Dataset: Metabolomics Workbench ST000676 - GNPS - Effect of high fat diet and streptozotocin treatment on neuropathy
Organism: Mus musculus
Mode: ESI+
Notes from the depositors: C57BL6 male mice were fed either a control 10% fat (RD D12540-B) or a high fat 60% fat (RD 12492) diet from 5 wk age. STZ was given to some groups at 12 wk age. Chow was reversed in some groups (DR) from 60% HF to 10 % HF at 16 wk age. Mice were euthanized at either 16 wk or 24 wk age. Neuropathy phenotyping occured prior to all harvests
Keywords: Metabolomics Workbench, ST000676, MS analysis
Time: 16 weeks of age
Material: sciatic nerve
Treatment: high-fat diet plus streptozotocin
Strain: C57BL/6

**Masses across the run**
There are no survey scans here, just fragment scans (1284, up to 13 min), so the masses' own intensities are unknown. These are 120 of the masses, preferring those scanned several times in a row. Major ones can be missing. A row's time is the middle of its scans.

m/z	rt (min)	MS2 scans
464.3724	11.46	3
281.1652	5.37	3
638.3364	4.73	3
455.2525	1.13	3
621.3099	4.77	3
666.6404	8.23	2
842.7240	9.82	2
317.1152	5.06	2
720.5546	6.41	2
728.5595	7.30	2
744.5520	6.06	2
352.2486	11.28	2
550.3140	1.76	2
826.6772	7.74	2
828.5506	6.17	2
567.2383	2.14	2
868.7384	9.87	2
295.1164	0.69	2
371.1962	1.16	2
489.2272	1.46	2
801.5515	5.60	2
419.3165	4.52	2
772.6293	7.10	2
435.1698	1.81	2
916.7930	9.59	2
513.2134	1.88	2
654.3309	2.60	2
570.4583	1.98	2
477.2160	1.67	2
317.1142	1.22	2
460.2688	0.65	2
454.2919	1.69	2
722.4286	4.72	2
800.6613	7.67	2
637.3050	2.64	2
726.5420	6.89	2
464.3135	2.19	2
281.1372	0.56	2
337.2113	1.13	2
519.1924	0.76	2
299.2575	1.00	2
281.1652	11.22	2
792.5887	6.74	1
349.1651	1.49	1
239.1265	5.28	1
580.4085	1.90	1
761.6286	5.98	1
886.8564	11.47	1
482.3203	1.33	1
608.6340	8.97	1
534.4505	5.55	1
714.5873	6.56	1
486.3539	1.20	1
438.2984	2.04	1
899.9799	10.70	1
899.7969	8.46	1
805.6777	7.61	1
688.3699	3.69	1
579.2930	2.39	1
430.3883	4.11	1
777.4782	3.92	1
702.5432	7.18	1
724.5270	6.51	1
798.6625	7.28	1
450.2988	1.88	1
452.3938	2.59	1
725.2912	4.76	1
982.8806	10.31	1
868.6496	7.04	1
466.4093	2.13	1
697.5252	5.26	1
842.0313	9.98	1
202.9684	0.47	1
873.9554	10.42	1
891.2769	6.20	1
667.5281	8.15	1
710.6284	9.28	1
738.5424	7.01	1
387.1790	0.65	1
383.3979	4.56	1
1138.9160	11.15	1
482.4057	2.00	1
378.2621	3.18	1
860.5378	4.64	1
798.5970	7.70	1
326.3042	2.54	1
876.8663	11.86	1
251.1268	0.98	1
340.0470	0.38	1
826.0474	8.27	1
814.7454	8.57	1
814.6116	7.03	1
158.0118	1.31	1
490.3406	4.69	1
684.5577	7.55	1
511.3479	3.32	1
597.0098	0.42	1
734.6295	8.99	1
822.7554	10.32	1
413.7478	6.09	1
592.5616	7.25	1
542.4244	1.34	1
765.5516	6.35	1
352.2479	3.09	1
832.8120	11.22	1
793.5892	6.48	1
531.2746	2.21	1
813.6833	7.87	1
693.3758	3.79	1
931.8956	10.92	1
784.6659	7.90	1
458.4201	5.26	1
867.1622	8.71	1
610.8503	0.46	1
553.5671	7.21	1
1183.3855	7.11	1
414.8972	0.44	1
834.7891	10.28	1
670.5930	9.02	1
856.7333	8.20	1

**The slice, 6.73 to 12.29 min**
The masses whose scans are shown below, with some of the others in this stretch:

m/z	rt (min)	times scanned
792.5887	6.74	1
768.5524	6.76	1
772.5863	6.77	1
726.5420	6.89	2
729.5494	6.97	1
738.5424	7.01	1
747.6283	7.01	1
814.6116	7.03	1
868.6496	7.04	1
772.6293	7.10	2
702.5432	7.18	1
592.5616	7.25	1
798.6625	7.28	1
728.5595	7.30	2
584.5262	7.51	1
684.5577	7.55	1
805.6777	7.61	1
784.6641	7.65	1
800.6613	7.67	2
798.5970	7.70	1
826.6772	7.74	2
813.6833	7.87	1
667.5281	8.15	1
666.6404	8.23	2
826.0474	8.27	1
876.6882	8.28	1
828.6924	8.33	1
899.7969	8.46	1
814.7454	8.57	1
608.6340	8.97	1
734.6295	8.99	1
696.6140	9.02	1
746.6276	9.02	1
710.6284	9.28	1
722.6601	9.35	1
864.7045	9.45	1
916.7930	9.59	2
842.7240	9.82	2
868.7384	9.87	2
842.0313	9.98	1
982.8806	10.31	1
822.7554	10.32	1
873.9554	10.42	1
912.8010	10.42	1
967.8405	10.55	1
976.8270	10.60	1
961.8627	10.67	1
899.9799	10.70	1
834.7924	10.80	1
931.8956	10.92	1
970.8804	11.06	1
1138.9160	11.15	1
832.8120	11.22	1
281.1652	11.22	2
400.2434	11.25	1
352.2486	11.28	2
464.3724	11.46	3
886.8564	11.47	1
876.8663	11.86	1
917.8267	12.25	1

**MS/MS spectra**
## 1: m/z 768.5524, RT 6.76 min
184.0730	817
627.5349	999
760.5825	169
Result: Composition C43H79NO8P+; not identified further. Estimated probability 0.91.

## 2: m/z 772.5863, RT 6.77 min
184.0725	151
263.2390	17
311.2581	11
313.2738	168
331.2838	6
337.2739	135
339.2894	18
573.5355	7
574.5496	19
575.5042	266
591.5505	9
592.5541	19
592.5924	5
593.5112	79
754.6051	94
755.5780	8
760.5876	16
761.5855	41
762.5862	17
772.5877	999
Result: Tentative composition C43H83NO8P+. A better scan would help confirm this. Estimated probability 0.70.

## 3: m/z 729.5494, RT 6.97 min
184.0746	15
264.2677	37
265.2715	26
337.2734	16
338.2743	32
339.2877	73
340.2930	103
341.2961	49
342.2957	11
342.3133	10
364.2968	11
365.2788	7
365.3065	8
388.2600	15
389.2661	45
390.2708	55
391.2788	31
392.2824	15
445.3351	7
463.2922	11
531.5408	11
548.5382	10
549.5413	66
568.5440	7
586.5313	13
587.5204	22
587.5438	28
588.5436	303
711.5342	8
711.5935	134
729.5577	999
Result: Tentative composition C40H78N2O7P+. This ion alone may not settle the call.

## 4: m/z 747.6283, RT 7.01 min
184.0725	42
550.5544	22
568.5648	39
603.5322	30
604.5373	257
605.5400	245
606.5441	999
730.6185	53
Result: Tentative composition C42H86N2O6P+. The selected precursor is its M+2 isotope peak.

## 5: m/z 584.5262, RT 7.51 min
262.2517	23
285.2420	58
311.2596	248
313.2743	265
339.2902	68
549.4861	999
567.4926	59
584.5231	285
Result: Composition C35H70NO5+; not identified further. Estimated probability 1.00. Class: Glycerolipids.

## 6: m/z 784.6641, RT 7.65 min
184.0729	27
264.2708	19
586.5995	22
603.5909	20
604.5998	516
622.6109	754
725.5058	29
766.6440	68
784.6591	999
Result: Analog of HexCer 40:0;O4; mass difference -34.0055, -H2O2. (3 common, 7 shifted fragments) Likely C46H89NO8, observed as [M+H]+. The link is tentative.

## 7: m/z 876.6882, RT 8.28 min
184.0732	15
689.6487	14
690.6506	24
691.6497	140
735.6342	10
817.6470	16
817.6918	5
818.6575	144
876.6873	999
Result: Lipid HexCer 44:2;O3 (C50H95NO9, [M+Na]+); chains and positions are not fixed. This ion alone may not settle the call. Estimated probability 0.91.

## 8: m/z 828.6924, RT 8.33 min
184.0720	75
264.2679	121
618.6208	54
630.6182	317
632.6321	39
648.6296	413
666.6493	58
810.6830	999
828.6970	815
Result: C48H93NO9, [M+H]+: HexCer 42:1;O3 or an isomer (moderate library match).

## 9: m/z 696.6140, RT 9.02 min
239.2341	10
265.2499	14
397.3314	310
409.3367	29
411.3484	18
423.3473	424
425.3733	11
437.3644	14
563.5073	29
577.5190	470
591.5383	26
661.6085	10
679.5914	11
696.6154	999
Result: Level 3: TG 39:1 | C42H78O6 | [M+NH4]+.

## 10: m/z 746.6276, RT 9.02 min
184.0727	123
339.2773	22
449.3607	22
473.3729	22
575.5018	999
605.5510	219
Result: Ranked ion formulas (unconfirmed): C46H84NO6+ 0.52. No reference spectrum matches.

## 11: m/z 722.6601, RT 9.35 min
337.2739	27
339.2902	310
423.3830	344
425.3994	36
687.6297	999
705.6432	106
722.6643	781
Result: Likely formula C45H84O5 ([M+NH4]+, ion C45H88NO5+). Estimated probability 1.00. Class: Glycerolipids.

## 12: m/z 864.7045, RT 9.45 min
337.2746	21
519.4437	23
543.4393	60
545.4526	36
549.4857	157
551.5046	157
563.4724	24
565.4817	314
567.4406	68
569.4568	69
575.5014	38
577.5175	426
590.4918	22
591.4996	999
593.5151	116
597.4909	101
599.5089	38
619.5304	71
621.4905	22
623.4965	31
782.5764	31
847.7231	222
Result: Composition C55H94NO6+; not identified further. Estimated probability 0.99. Class: Glycerolipids.

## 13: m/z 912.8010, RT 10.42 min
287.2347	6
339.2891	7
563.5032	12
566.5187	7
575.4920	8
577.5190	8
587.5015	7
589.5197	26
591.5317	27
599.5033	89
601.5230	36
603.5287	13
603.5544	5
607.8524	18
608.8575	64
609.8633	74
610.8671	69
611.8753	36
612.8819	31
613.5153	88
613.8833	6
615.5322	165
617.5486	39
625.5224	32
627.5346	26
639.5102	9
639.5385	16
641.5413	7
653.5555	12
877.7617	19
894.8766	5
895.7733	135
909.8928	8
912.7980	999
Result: Composition C58H106NO6+; not identified further. Estimated probability 0.97. Class: Glycerolipids.

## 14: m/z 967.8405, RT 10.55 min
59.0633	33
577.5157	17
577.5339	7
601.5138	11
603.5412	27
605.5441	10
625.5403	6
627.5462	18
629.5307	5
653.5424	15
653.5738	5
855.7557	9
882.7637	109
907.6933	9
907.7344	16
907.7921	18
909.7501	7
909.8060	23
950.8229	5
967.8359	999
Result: Composition C61H111N2O6+; not identified further. This ion alone may not settle the call. Estimated probability 0.93.

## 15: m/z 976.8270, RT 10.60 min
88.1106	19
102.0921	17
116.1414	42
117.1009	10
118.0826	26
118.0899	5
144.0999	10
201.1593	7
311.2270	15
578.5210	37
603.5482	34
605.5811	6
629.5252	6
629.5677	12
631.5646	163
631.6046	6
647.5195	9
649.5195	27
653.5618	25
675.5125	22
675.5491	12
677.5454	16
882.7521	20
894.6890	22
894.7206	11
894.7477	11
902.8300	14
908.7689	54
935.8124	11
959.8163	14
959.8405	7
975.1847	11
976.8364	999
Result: Tentative composition C63H110NO6+. A better scan would help confirm this. Estimated probability 0.79.

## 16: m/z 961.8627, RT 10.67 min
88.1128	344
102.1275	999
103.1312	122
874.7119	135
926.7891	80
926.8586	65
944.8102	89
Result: Small ions: 102.1275 C6H16N+, 88.1128 C5H14N+. No formula scored well. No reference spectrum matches.

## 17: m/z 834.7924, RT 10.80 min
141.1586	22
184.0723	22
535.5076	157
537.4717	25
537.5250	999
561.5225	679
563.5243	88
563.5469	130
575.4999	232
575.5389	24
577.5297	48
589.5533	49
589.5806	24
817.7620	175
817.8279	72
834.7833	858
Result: [M+NH4]+ of C53H100O5. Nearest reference: TG O-50:2; the fit is partial.

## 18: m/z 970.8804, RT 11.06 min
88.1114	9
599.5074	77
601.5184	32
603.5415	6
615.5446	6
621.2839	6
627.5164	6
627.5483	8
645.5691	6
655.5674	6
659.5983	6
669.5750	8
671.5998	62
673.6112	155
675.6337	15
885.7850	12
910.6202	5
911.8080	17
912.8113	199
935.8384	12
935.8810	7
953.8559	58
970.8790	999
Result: Composition C62H116NO6+; not identified further. Estimated probability 0.99. Class: Glycerolipids.

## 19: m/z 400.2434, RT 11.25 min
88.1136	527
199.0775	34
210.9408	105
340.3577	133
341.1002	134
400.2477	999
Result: Tentative composition C22H35NNaO4+. This ion alone may not settle the call.

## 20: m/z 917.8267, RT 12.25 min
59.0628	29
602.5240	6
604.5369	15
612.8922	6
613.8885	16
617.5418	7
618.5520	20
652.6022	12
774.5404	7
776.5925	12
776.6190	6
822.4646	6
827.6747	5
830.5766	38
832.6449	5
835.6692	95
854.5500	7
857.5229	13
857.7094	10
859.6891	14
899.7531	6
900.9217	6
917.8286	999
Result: Tentative composition C57H109N2O6+. This ion alone may not settle the call.

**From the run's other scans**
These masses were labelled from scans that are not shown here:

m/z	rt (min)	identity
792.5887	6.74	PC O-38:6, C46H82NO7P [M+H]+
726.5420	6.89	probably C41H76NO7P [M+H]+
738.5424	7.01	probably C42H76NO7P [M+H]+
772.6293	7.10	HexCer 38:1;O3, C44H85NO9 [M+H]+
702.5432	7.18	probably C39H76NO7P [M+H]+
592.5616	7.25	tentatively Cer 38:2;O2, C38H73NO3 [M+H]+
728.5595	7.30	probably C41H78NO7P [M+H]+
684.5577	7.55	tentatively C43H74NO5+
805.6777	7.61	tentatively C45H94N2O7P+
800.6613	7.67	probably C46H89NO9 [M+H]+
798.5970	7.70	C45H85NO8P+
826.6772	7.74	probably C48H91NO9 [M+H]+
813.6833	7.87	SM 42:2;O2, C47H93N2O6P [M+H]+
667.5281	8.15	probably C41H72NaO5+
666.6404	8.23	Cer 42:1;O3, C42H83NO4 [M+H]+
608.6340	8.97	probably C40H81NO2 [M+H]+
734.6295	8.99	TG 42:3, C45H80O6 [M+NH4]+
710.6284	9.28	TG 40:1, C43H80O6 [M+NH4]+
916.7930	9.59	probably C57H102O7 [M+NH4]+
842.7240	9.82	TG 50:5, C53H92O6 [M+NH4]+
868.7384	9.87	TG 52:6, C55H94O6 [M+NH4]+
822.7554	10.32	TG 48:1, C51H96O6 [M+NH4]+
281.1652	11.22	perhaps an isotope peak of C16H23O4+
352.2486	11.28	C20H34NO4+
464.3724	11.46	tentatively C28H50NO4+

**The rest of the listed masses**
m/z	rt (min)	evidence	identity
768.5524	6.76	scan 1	C43H79NO8P+
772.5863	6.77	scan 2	tentatively C43H83NO8P+
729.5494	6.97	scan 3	tentatively C40H78N2O7P+
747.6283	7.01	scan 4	perhaps an isotope peak of C42H86N2O6P+
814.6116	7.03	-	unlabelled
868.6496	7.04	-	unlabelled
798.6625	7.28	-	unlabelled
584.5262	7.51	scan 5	C35H70NO5+
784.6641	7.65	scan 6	probably C46H89NO8 [M+H]+
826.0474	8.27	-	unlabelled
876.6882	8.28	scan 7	likely HexCer 44:2;O3, C50H95NO9 [M+Na]+
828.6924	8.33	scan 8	tentatively HexCer 42:1;O3 or an isomer, C48H93NO9 [M+H]+
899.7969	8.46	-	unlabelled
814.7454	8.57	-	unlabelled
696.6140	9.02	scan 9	TG 39:1, C42H78O6 [M+NH4]+
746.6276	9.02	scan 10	unlabelled
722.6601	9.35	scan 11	probably C45H84O5 [M+NH4]+
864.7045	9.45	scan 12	C55H94NO6+
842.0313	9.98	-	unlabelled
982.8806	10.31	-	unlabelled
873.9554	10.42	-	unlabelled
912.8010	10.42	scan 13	C58H106NO6+
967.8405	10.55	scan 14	probably C61H111N2O6+
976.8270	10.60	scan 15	tentatively C63H110NO6+
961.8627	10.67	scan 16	unlabelled
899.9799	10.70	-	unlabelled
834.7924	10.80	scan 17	tentatively TG O-50:2 or an isomer, C53H100O5 [M+NH4]+
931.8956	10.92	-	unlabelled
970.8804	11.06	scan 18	C62H116NO6+
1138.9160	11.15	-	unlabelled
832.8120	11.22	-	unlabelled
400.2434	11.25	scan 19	tentatively C22H35NNaO4+
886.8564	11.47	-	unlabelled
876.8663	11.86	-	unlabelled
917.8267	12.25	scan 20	tentatively C57H109N2O6+